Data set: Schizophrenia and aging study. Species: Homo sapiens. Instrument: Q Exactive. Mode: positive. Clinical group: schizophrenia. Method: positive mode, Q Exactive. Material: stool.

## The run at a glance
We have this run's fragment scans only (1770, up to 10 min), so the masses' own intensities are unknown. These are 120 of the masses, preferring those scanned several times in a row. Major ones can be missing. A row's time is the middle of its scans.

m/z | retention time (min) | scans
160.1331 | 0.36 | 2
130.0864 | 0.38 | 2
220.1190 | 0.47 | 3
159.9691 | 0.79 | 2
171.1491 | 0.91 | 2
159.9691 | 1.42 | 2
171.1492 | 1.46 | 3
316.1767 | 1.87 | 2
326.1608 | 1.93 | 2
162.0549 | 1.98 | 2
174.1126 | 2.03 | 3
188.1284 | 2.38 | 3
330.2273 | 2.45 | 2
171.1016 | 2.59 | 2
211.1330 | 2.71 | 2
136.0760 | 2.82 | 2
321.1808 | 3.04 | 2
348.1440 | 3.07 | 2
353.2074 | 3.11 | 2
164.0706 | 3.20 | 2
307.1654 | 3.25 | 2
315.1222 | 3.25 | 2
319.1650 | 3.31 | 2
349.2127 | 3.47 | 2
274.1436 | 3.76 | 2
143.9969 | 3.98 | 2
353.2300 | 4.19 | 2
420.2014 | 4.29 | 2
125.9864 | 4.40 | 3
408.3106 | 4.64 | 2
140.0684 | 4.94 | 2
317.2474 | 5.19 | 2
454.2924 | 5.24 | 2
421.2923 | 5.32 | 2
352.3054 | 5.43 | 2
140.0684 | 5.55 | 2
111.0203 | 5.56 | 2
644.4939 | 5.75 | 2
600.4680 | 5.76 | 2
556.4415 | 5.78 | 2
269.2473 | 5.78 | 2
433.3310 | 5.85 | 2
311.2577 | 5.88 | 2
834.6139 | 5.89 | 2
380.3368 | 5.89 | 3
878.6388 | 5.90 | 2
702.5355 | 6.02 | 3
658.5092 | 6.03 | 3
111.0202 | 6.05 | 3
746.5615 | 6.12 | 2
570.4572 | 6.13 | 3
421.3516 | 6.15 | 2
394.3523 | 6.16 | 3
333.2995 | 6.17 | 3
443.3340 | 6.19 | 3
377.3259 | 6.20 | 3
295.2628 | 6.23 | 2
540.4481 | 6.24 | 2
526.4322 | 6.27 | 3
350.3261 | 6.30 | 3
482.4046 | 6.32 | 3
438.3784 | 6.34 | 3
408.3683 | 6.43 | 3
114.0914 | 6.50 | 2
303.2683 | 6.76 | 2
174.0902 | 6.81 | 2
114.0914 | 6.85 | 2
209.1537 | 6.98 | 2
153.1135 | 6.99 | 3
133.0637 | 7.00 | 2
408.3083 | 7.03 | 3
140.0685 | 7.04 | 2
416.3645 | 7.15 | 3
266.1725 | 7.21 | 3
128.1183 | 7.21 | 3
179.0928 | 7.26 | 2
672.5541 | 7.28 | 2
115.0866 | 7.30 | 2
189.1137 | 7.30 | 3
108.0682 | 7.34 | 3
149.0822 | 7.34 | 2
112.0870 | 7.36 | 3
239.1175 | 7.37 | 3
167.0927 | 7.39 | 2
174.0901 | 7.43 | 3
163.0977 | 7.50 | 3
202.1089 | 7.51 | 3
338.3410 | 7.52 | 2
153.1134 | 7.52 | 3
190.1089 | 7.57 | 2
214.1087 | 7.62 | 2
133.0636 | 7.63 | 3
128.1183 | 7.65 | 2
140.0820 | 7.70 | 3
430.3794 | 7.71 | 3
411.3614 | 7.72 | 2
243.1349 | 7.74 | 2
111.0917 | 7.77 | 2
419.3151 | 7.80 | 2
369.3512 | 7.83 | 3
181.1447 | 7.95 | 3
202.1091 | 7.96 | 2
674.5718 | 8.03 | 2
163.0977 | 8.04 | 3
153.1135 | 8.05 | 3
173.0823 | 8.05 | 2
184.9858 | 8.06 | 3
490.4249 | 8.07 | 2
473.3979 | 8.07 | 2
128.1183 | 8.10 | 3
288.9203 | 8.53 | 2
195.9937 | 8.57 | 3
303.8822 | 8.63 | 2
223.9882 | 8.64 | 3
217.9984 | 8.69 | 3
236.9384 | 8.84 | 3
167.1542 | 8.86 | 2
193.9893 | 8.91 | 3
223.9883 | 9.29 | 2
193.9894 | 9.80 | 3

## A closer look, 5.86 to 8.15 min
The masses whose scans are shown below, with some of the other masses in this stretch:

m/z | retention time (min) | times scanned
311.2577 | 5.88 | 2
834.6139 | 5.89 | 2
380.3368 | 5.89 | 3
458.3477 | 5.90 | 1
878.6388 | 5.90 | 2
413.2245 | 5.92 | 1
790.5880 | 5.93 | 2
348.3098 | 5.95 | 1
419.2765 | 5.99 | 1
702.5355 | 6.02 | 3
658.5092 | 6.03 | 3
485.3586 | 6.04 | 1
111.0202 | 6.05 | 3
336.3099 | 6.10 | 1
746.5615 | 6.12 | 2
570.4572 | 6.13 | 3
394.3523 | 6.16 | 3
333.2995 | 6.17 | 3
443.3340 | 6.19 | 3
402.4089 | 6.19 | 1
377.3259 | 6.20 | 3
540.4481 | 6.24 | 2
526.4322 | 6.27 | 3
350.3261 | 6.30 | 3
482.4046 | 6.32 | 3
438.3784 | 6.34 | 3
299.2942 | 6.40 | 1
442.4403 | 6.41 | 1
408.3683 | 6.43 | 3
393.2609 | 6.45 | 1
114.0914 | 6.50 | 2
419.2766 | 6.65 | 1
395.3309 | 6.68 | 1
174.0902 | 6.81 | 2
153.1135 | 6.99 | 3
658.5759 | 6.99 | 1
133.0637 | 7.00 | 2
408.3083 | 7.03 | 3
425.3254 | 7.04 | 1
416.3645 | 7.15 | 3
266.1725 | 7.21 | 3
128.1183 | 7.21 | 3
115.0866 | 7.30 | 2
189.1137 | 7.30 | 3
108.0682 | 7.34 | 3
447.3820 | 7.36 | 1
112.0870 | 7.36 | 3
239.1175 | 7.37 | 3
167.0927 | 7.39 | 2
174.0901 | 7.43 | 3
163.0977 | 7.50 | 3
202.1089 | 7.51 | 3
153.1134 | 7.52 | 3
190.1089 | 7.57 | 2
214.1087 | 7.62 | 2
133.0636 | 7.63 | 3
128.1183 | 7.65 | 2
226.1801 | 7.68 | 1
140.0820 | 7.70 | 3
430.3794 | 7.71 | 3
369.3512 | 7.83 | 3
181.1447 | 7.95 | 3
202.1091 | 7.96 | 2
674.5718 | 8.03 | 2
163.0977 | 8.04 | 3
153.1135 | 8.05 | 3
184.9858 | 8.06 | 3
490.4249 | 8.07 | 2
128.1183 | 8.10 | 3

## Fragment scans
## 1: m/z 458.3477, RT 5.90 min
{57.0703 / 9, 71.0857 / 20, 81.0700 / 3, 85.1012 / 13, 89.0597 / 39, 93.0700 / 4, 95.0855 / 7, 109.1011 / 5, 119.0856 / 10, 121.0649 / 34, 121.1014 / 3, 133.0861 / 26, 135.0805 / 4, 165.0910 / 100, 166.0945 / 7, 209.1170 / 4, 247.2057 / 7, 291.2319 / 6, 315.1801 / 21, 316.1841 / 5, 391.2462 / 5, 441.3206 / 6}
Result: Likely formula C25H44O6 ([M+NH4]+, ion C25H48NO6+). Confidence 0.94. Likely class: Benzene and substituted derivatives.
Ranked candidates for C25H44O6 [M+NH4]+:
  CCCCCCC(C)(C)c1ccc(OCCOCCOCCOCCOCCO)cc1 0.28
  CCCCCCCCCc1ccc(OCCOCCOCCOCCOCCO)cc1 0.14
  not listed 0.58
Fragment ions:
  57.0703 = C4H9+
  71.0857 = C5H11+
  85.1012 = C6H13+
  93.0700 = C7H9+
  95.0855 = C7H11+
  109.1011 = C8H13+
  119.0856 = C9H11+
  121.0649 = C8H9O+
  165.0910 = C10H13O2+
  209.1170 = C12H17O3+
  247.2057 = C17H27O+
  315.1801 = C16H27O6+ loss of C9H21N
  441.3206 = C25H45O6+ loss of NH3

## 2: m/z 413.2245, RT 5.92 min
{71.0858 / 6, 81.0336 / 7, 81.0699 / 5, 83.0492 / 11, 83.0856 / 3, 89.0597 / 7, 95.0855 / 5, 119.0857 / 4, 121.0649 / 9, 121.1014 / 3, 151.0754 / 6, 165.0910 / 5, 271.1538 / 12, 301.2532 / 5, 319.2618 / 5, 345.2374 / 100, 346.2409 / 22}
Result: By mass alone: 121.0649 C8H9O+, 89.0597 C4H9O2+, 83.0492 C5H7O+, 81.0336 C5H5O+, 71.0858 C5H11+. Formula: undetermined. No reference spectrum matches.

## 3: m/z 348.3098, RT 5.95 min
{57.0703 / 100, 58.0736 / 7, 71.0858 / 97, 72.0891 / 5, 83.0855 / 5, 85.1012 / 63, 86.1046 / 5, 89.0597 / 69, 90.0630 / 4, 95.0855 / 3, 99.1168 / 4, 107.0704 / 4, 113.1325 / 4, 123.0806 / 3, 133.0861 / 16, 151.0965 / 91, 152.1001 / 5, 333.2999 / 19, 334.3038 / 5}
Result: Likely formula C19H38O4 ([M+NH4]+, ion C19H42NO4+). Confidence 0.89. Likely class: Organooxygen compounds.
Fragment ions:
  57.0703 = C4H9+
  71.0858 = C5H11+
  83.0855 = C6H11+
  85.1012 = C6H13+
  113.1325 = C8H17+
  151.0965 = C6H15O4+ loss of C13H27N

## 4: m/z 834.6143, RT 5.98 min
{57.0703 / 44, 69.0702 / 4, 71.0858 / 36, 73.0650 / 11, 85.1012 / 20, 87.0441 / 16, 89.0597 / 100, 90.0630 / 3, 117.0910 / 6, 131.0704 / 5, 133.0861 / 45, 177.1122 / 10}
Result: Likely formula C41H84O15 ([M+NH4]+, ion C41H88NO15+). Confidence 0.83. Likely class: Organooxygen compounds.
Ranked candidates for C41H84O15 [M+NH4]+:
  CCCCCCCCCCCCCOCCOCCOCCOCCOCCOCCOCCOCCOCCOCCOCCOCCOCCOCCO 0.28
  CC(C)CCCCCCCCCCOCCOCCOCCOCCOCCOCCOCCOCCOCCOCCOCCOCCOCCOCCO 0.06
  not listed 0.66
Fragment ions:
  57.0703 = C4H9+
  71.0858 = C5H11+
  73.0650 = C4H9O+
  85.1012 = C6H13+
  87.0441 = C4H7O2+
  89.0597 = C4H9O2+
  117.0910 = C6H13O2+
  131.0704 = C6H11O3+
  133.0861 = C6H13O3+
  177.1122 = C8H17O4+

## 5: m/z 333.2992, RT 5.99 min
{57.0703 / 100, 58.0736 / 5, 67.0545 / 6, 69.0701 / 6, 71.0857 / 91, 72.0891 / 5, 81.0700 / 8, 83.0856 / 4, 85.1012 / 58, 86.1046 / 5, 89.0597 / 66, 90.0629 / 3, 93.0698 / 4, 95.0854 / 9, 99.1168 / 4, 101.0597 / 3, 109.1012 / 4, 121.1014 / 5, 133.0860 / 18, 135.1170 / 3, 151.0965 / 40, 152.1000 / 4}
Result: [M+H]+ of C19H40O4; a weak lead is 2-[2-(2-tridecoxyethoxy)ethoxy]ethanol, CCCCCCCCCCCCCOCCOCCOCCO or something close to it. Confidence 0.63. Likely class: Organooxygen compounds.
Fragment ions:
  57.0703 = C4H9+
  67.0545 = C5H7+
  69.0701 = C5H9+
  71.0857 = C5H11+
  81.0700 = C6H9+
  83.0856 = C6H11+
  85.1012 = C6H13+
  93.0698 = C7H9+
  95.0854 = C7H11+
  99.1168 = C7H15+
  109.1012 = C8H13+
  121.1014 = C9H13+
  151.0965 = C6H15O4+ loss of C13H26

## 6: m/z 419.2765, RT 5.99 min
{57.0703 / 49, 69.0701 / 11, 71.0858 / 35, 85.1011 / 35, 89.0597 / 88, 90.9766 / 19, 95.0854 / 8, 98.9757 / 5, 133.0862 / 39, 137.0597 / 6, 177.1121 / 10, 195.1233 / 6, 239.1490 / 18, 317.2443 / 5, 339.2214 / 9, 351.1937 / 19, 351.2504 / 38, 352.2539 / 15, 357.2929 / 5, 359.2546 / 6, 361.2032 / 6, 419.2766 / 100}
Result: Likely formula C23H40O5 ([M+Na]+, ion C23H40NaO5+). Another ion of the same compound would help confirm this. Confidence 0.73.
Fragment ions:
  57.0703 = C4H9+
  69.0701 = C5H9+
  71.0858 = C5H11+
  85.1011 = C6H13+
  95.0854 = C7H11+
  137.0597 = C8H9O2+
  195.1233 = C8H19O5+
  317.2443 = C19H34NaO2+ loss of C4H6O3
  351.2504 = C19H36NaO4+ loss of C4H4O
  359.2546 = C21H36NaO3+ loss of C2H4O2
  419.2766 = precursor

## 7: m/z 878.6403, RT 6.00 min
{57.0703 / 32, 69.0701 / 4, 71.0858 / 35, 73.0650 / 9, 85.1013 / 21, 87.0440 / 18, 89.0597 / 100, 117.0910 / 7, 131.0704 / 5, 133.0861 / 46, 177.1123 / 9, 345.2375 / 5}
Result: [M+NH4]+ of C43H88O16; a weak lead is CCCCCCCCCCCCCOCCOCCOCCOCCOCCOCCOCCOCCOCCOCCOCCOCCOCCOCCOCCO or something close to it. Confidence 0.51. Likely class: Organooxygen compounds.
Ranked candidates for C43H88O16 [M+NH4]+:
  CCCCCCCCCCCCCOCCOCCOCCOCCOCCOCCOCCOCCOCCOCCOCCOCCOCCOCCOCCO 0.28
  CC(C)CCCCCCCCCCOCCOCCOCCOCCOCCOCCOCCOCCOCCOCCOCCOCCOCCOCCOCCO 0.07
  not listed 0.65
Fragment ions:
  57.0703 = C4H9+
  71.0858 = C5H11+
  73.0650 = C4H9O+
  85.1013 = C6H13+
  87.0440 = C4H7O2+
  89.0597 = C4H9O2+
  117.0910 = C6H13O2+
  131.0704 = C6H11O3+
  133.0861 = C6H13O3+
  177.1123 = C8H17O4+

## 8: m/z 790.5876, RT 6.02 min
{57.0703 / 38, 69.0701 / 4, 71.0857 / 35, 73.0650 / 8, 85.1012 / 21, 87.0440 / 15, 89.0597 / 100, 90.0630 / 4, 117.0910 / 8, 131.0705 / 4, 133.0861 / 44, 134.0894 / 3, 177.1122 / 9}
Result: Likely formula C39H80O14 ([M+NH4]+, ion C39H84NO14+). Confidence 0.90. Likely class: Organooxygen compounds.
Ranked candidates for C39H80O14 [M+NH4]+:
  CCCCCCCCCCCCCOCCOCCOCCOCCOCCOCCOCCOCCOCCOCCOCCOCCOCCO 0.26
  CC(C)CCCCCCCCCCOCCOCCOCCOCCOCCOCCOCCOCCOCCOCCOCCOCCOCCO 0.05
  not listed 0.69
Fragment ions:
  57.0703 = C4H9+
  71.0857 = C5H11+
  73.0650 = C4H9O+
  85.1012 = C6H13+
  87.0440 = C4H7O2+
  89.0597 = C4H9O2+
  117.0910 = C6H13O2+
  133.0861 = C6H13O3+
  177.1122 = C8H17O4+

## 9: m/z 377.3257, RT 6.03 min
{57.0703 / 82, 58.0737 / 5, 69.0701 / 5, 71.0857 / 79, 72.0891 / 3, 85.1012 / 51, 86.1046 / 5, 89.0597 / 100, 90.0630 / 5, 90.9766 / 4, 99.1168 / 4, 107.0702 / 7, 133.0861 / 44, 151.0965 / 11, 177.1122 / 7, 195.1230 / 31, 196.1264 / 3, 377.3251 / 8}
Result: [M+H]+ of C21H44O5; a weak lead is 2-[2-[2-(2-tridecoxyethoxy)ethoxy]ethoxy]ethanol, CCCCCCCCCCCCCOCCOCCOCCOCCO or something close to it. Confidence 0.58. Likely class: Organooxygen compounds.
Fragment ions:
  57.0703 = C4H9+
  69.0701 = C5H9+
  71.0857 = C5H11+
  85.1012 = C6H13+
  107.0702 = C4H11O3+
  151.0965 = C6H15O4+
  195.1230 = C8H19O5+ loss of C13H26
  377.3251 = precursor

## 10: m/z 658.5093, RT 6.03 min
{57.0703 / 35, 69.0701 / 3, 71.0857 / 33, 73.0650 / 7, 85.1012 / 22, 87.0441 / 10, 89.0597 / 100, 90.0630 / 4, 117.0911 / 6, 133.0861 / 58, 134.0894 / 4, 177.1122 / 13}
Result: [M+NH4]+ of C33H68O11; a weak lead is C13-Alcohol-10-ethoxylate, CCCCCCCCCCCCCOCCOCCOCCOCCOCCOCCOCCOCCOCCOCCO or something close to it. Confidence 0.53. Likely class: Organooxygen compounds.
Ranked candidates for C33H68O11 [M+NH4]+:
  C13-Alcohol-10-ethoxylate, CCCCCCCCCCCCCOCCOCCOCCOCCOCCOCCOCCOCCOCCOCCO 0.38
  CC(C)CCCCCCCCCCOCCOCCOCCOCCOCCOCCOCCOCCOCCOCCO 0.04
  not listed 0.58
Fragment ions:
  57.0703 = C4H9+
  71.0857 = C5H11+
  73.0650 = C4H9O+
  85.1012 = C6H13+
  87.0441 = C4H7O2+
  89.0597 = C4H9O2+
  117.0911 = C6H13O2+
  133.0861 = C6H13O3+
  177.1122 = C8H17O4+

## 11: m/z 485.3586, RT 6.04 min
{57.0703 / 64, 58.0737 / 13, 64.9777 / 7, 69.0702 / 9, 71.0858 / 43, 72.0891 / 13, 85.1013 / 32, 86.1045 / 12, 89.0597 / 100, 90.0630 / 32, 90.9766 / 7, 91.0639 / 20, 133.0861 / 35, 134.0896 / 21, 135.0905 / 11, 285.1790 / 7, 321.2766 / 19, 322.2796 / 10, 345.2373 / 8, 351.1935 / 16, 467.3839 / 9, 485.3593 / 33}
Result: Ion formula probably C29H50NaO4+. Another ion of the same compound would help confirm this. Confidence 0.52.
Fragment ions:
  57.0703 = C4H9+
  69.0702 = C5H9+
  71.0858 = C5H11+
  85.1013 = C6H13+
  321.2766 = C19H38NaO2+ loss of C10H12O2
  485.3593 = precursor

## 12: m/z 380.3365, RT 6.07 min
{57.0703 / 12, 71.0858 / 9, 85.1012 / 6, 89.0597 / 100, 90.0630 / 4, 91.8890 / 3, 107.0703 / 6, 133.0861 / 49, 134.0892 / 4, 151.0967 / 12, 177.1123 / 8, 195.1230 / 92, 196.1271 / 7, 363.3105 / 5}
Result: [M+NH4]+ of C20H42O5; a weak lead is 3,6,9,12-Tetraoxatetracosan-1-ol, CCCCCCCCCCCCOCCOCCOCCOCCO or something close to it. Confidence 0.69. Likely class: Organooxygen compounds.
Fragment ions:
  57.0703 = C4H9+
  71.0858 = C5H11+
  85.1012 = C6H13+
  107.0703 = C4H11O3+
  151.0967 = C6H15O4+
  195.1230 = C8H19O5+ loss of C12H27N
  363.3105 = C20H43O5+ loss of NH3

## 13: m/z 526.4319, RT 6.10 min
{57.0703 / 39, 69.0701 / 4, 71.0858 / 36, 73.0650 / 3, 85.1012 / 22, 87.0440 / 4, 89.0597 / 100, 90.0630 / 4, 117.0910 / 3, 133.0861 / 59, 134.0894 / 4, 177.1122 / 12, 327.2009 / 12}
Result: [M+NH4]+ of C27H56O8; a weak lead is CCCCCCCCCCCCCOCCOCCOCCOCCOCCOCCOCCO or something close to it. Confidence 0.69. Likely class: Organooxygen compounds.
Fragment ions:
  57.0703 = C4H9+
  71.0858 = C5H11+
  85.1012 = C6H13+
  87.0440 = C4H7O2+
  327.2009 = C14H31O8+ loss of C13H29N

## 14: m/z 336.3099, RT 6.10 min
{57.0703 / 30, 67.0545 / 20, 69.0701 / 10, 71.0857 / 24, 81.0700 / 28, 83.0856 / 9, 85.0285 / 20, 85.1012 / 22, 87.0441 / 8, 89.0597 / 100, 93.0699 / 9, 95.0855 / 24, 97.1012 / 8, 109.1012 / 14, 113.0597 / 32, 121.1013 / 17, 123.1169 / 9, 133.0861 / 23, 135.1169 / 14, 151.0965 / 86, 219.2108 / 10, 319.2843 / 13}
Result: [M+NH4]+ of C18H38O4; probably Triethylene Glycol Monododecyl Ether, CCCCCCCCCCCCOCCOCCOCCO or a near isomer. Confidence 0.70.
Ranked candidates for C18H38O4 [M+NH4]+:
  Triethylene Glycol Monododecyl Ether, CCCCCCCCCCCCOCCOCCOCCO 0.43
  not listed 0.57
Fragment ions:
  57.0703 = C4H9+
  67.0545 = C5H7+
  69.0701 = C5H9+
  71.0857 = C5H11+
  81.0700 = C6H9+
  83.0856 = C6H11+
  85.0285 = C4H5O2+
  85.1012 = C6H13+
  87.0441 = C4H7O2+
  93.0699 = C7H9+
  95.0855 = C7H11+
  97.1012 = C7H13+
  109.1012 = C8H13+
  113.0597 = C6H9O2+
  121.1013 = C9H13+
  123.1169 = C9H15+
  135.1169 = C10H15+
  151.0965 = C6H15O4+ loss of C12H27N
  219.2108 = C16H27+
  319.2843 = C18H39O4+ loss of NH3

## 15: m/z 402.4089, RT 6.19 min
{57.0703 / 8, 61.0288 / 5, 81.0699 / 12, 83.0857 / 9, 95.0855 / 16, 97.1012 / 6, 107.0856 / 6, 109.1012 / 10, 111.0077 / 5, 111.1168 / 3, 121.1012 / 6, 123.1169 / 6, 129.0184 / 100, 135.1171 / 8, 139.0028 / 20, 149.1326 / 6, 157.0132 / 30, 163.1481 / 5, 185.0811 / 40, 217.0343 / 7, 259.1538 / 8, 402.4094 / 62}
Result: By mass alone: 163.1481 C12H19+, 157.0132 C6H5O5+, 149.1326 C11H17+, 135.1171 C10H15+, 129.0184 C5H5O4+, 123.1169 C9H15+, 121.1012 C9H13+, 111.0077 C5H3O3+, 109.1012 C8H13+, 107.0856 C8H11+, 97.1012 C7H13+, 95.0855 C7H11+, 83.0857 C6H11+, 81.0699 C6H9+, 61.0288 C2H5O2+, 57.0703 C4H9+. Formula: undetermined. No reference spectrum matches.

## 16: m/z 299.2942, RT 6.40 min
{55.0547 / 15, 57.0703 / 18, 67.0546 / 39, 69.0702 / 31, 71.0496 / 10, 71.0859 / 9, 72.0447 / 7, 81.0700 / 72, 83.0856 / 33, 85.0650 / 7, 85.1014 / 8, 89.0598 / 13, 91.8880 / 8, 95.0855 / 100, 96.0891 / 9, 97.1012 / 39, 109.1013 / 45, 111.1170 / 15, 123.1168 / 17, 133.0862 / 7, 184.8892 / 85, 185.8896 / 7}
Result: Likely formula C19H38O2 ([M+H]+, ion C19H39O2+). Confidence 0.83.
Ranked candidates for C19H38O2 [M+H]+:
  nonadec-10-ene-1,2-diol, CCCCCCCCC=CCCCCCCCC(O)CO 0.07
  10-hydroxynonadecan-2-one, CCCCCCCCCC(O)CCCCCCCC(C)=O 0.05
  not listed 0.88
Fragment ions:
  55.0547 = C4H7+
  57.0703 = C4H9+
  67.0546 = C5H7+
  69.0702 = C5H9+
  71.0496 = C4H7O+
  71.0859 = C5H11+
  81.0700 = C6H9+
  83.0856 = C6H11+
  85.0650 = C5H9O+
  85.1014 = C6H13+
  95.0855 = C7H11+
  97.1012 = C7H13+
  109.1013 = C8H13+
  111.1170 = C8H15+ loss of C11H24O2
  123.1168 = C9H15+

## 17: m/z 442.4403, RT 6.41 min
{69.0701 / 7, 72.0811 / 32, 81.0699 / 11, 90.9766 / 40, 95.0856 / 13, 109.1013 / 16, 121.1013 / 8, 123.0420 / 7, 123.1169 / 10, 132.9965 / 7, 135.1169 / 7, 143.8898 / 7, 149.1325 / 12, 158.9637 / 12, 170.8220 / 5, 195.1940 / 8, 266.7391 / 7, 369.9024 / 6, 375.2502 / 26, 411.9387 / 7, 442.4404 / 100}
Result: By mass alone: 149.1325 C11H17+, 135.1169 C10H15+, 123.1169 C9H15+, 121.1013 C9H13+, 109.1013 C8H13+, 95.0856 C7H11+, 81.0699 C6H9+, 72.0811 C4H10N+, 69.0701 C5H9+. Formula: undetermined. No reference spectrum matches.

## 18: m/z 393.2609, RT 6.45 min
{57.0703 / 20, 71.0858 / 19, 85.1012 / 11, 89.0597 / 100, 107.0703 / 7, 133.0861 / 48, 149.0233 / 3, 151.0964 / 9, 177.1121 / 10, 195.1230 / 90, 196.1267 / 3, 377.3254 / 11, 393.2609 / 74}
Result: Likely formula C21H38O5 ([M+Na]+, ion C21H38NaO5+). Confidence 0.73.
Fragment ions:
  57.0703 = C4H9+
  71.0858 = C5H11+
  85.1012 = C6H13+
  107.0703 = C4H11O3+
  151.0964 = C6H15O4+
  195.1230 = C8H19O5+ loss of C13H19Na
  393.2609 = precursor

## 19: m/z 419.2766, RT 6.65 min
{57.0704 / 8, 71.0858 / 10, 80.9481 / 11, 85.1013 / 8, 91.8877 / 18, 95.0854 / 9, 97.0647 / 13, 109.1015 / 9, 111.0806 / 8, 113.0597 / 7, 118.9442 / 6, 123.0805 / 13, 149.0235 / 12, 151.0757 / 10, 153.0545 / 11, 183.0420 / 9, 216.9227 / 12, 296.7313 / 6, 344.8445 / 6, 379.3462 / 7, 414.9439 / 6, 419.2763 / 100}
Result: Ion formula probably C23H40NaO5+. Another ion of the same compound would help confirm this. Confidence 0.56.
Fragment ions:
  57.0704 = C4H9+
  71.0858 = C5H11+
  85.1013 = C6H13+
  95.0854 = C7H11+
  97.0647 = C6H9O+
  109.1015 = C8H13+
  111.0806 = C7H11O+
  113.0597 = C6H9O2+
  123.0805 = C8H11O+
  149.0235 = C8H5O3+
  151.0757 = C9H11O2+
  153.0545 = C8H9O3+
  419.2763 = precursor

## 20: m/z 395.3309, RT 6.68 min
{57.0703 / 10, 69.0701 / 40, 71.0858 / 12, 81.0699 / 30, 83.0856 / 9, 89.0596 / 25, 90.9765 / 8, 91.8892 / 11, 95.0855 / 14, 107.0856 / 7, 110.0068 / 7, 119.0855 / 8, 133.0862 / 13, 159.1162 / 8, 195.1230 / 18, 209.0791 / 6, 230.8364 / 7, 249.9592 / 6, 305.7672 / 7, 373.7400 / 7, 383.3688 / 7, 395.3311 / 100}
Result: By mass alone: 133.0862 C6H13O3+, 119.0855 C9H11+, 107.0856 C8H11+, 95.0855 C7H11+, 89.0596 C4H9O2+, 83.0856 C6H11+, 81.0699 C6H9+, 71.0858 C5H11+, 69.0701 C5H9+, 57.0703 C4H9+. Commonly read as 133.0862 (polyethylene glycol unit), 89.0596 (polyethylene glycol unit), though other structures fit. Formula: undetermined. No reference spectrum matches.

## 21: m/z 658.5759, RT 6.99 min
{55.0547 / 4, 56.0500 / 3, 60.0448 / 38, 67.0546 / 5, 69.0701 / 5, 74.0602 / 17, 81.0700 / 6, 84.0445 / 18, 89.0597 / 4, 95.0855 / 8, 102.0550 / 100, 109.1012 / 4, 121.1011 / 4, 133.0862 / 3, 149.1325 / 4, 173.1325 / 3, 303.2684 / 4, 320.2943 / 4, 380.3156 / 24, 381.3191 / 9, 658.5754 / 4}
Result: Ion formula probably C40H77NNaO4+. Another ion of the same compound would help confirm this. Confidence 0.70.
Fragment ions:
  60.0448 = C2H6NO+
  67.0546 = C5H7+
  69.0701 = C5H9+
  74.0602 = C3H8NO+
  81.0700 = C6H9+
  84.0445 = C4H6NO+
  95.0855 = C7H11+
  102.0550 = C4H8NO2+
  109.1012 = C8H13+
  121.1011 = C9H13+
  320.2943 = C21H38NO+
  380.3156 = C23H42NO3+
  658.5754 = precursor

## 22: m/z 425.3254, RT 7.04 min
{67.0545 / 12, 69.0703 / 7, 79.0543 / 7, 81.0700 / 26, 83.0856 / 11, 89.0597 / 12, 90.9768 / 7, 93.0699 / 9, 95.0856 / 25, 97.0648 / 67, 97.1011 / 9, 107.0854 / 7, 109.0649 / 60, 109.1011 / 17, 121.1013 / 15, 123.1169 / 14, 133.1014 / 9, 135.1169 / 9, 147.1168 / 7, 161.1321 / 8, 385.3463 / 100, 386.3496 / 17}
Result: Ion formula probably C25H45O5+. Another ion of the same compound would help confirm this. Confidence 0.89.
Fragment ions:
  67.0545 = C5H7+
  69.0703 = C5H9+
  79.0543 = C6H7+
  81.0700 = C6H9+
  83.0856 = C6H11+
  93.0699 = C7H9+
  95.0856 = C7H11+
  97.0648 = C6H9O+
  97.1011 = C7H13+
  107.0854 = C8H11+
  109.0649 = C7H9O+
  109.1011 = C8H13+
  121.1013 = C9H13+
  123.1169 = C9H15+
  133.1014 = C10H13+
  135.1169 = C10H15+
  147.1168 = C11H15+
  161.1321 = C12H17+

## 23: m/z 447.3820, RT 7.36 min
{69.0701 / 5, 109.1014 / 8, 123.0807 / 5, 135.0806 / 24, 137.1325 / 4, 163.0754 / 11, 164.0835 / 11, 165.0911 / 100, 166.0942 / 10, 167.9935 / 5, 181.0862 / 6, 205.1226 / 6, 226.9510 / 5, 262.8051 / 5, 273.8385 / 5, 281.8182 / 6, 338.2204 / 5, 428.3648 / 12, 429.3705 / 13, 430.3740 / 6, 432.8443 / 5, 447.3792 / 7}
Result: Likely formula C29H50O3 ([M+H]+, ion C29H51O3+). Confidence 0.84. Likely class: Prenol lipids.
Ranked candidates for C29H50O3 [M+H]+:
  Cc1c(C)c2c(c(C)c1O)CCC(C)(CCCC(C)CC(O)CC(C)CCCC(C)C)O2 0.20
  Cc1c(O)c(C)c2c(c1CO)OC(C)(CCCC(C)CCCC(C)CCCC(C)C)CC2 0.08
  Cc1c(C)c2c(c(C)c1O)CCC(C)(CCCC(C)CCCC(C)CCC(O)C(C)C)O2 0.06
  13-hydroxy-alpha-tocopherol, Cc1c(C)c2c(c(C)c1O)CCC(C)(CCCC(C)CCCC(C)CCCC(C)CO)O2 0.04
  Cc1c(C)c2c(c(C)c1O)CCC(C)(CCCC(C)CCCC(C)CCCC(C)(C)O)O2 0.03
  not listed 0.59
Fragment ions:
  69.0701 = C5H9+
  109.1014 = C8H13+
  123.0807 = C8H11O+
  135.0806 = C9H11O+
  137.1325 = C10H17+
  163.0754 = C10H11O2+
  164.0835 = C10H12O2+•
  165.0911 = C10H13O2+
  181.0862 = C10H13O3+
  205.1226 = C13H17O2+
  428.3648 = C29H48O2+•
  447.3792 = precursor

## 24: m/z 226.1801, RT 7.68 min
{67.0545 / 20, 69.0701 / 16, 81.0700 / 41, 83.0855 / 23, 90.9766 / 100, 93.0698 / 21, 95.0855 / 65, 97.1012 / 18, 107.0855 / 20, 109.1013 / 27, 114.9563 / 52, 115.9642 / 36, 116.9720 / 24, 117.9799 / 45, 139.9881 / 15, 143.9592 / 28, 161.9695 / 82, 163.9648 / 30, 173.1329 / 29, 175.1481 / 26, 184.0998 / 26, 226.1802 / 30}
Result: The ion is C13H24NO2+. Another ion of the same compound would help confirm this. Some main peaks are unassigned, so the spectrum may be mixed.

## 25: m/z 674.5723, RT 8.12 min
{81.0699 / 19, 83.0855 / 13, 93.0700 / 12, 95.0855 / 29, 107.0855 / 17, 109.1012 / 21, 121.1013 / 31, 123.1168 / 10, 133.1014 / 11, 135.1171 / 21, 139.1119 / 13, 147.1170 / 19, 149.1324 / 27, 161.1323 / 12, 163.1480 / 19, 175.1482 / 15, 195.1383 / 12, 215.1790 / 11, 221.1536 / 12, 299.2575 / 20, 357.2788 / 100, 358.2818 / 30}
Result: Likely formula C42H72O5 ([M+NH4]+, ion C42H76NO5+). Confidence 0.89. Likely class: Steroids and steroid derivatives.
Ranked candidates for C42H72O5 [M+NH4]+:
  CCCCCCCCC=CCCCCCCCC(=O)OC1CC2CC(O)CCC2(C)C2CCC3(C)C(C(C)CCC(=O)O)CCC3C12 0.16
  CCCCCCCCC=CCCCCCCCC(=O)OC1CCC2(C)C(C1)CC(O)C1C2CCC2(C)C(C(C)CCC(=O)O)CCC12 (in silico) 0.06
  not listed 0.78
Fragment ions:
  81.0699 = C6H9+
  83.0855 = C6H11+
  93.0700 = C7H9+
  95.0855 = C7H11+
  107.0855 = C8H11+
  109.1012 = C8H13+
  121.1013 = C9H13+
  123.1168 = C9H15+
  133.1014 = C10H13+
  135.1171 = C10H15+
  139.1119 = C9H15O+
  147.1170 = C11H15+
  149.1324 = C11H17+
  161.1323 = C12H17+
  163.1480 = C12H19+
  175.1482 = C13H19+
  195.1383 = C12H19O2+
  215.1790 = C16H23+
  221.1536 = C14H21O2+
  299.2575 = C18H35O3+
  357.2788 = C24H37O2+

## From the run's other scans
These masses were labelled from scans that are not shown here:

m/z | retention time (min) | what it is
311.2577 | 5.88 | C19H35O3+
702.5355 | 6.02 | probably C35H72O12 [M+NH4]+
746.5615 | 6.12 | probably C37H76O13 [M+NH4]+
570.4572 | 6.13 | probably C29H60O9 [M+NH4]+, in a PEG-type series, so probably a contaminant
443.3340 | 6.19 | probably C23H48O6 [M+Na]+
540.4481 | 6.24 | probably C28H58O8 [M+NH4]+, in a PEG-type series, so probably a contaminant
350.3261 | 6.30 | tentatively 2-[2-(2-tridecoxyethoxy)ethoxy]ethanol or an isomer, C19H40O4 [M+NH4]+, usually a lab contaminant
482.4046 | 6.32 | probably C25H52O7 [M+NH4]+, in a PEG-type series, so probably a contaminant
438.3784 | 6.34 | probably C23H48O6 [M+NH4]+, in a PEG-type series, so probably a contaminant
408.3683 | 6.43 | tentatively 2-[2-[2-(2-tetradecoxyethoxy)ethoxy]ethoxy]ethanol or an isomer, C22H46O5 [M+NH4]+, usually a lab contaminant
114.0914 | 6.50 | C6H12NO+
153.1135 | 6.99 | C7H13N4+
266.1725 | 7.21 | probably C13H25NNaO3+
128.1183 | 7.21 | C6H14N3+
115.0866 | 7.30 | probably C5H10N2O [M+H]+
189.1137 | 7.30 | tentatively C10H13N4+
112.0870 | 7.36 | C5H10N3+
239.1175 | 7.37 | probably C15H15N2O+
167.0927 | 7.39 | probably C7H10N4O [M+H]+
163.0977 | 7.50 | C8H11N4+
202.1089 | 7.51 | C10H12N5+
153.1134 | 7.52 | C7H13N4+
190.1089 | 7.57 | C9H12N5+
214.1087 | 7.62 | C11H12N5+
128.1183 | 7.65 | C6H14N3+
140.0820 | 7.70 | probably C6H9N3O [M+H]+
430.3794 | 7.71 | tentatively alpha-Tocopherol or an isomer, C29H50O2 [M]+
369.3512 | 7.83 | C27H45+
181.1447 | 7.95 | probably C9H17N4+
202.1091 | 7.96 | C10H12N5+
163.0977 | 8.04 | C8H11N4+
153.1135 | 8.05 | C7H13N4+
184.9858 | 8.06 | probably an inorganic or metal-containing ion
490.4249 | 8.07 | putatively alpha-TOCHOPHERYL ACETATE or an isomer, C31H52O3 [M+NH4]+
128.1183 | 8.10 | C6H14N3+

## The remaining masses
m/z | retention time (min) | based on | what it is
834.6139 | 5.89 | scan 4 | probably C41H84O15 [M+NH4]+
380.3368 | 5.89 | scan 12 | tentatively 3,6,9,12-Tetraoxatetracosan-1-ol or an isomer, C20H42O5 [M+NH4]+, usually a lab contaminant
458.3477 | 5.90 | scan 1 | probably C25H44O6 [M+NH4]+
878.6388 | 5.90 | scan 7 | tentatively CCCCCCCCCCCCCOCCOCCOCCOCCOCCOCCOCCOCCOCCOCCOCCOCCOCCOCCOCCO or an isomer, C43H88O16 [M+NH4]+, usually a lab contaminant
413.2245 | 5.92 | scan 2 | not assigned
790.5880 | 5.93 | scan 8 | probably C39H80O14 [M+NH4]+
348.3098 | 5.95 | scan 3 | probably C19H38O4 [M+NH4]+
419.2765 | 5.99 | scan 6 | probably C23H40O5 [M+Na]+
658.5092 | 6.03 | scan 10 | tentatively C13-Alcohol-10-ethoxylate or an isomer, C33H68O11 [M+NH4]+, usually a lab contaminant
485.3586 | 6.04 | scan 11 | tentatively C29H50NaO4+
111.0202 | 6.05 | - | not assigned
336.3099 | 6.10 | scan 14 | likely Triethylene Glycol Monododecyl Ether or an isomer, C18H38O4 [M+NH4]+, usually a lab contaminant
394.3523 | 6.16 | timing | probably [M+NH4]+ of the molecule that gives 377.3259 (C21H44O5), usually a lab contaminant
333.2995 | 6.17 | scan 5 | tentatively 2-[2-(2-tridecoxyethoxy)ethoxy]ethanol or an isomer, C19H40O4 [M+H]+, usually a lab contaminant
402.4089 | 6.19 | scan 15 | not assigned
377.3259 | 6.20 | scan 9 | tentatively 2-[2-[2-(2-tridecoxyethoxy)ethoxy]ethoxy]ethanol or an isomer, C21H44O5 [M+H]+, usually a lab contaminant
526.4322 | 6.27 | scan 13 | tentatively CCCCCCCCCCCCCOCCOCCOCCOCCOCCOCCOCCO or an isomer, C27H56O8 [M+NH4]+, usually a lab contaminant
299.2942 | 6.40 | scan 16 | probably C19H38O2 [M+H]+
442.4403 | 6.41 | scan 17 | not assigned
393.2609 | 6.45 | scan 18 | probably C21H38O5 [M+Na]+
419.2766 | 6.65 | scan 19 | tentatively C23H40NaO5+
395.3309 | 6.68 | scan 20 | not assigned
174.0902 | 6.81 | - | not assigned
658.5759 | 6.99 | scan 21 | tentatively C40H77NNaO4+
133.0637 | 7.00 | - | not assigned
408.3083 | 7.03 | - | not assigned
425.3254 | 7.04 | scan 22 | tentatively C25H45O5+
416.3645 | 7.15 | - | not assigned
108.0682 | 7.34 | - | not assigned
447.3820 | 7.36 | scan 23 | probably C29H50O3 [M+H]+
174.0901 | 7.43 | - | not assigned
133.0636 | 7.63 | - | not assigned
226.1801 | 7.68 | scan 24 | probably C13H24NO2+ (the spectrum may be mixed)
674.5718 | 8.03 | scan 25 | probably C42H72O5 [M+NH4]+

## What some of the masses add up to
- At 6.20 min, 2 masses probably come from one molecule, tentatively 2-[2-[2-(2-tridecoxyethoxy)ethoxy]ethoxy]ethanol or an isomer (C21H44O5), usually a lab contaminant: 377.3259 [M+H]+ and 394.3523 [M+NH4]+.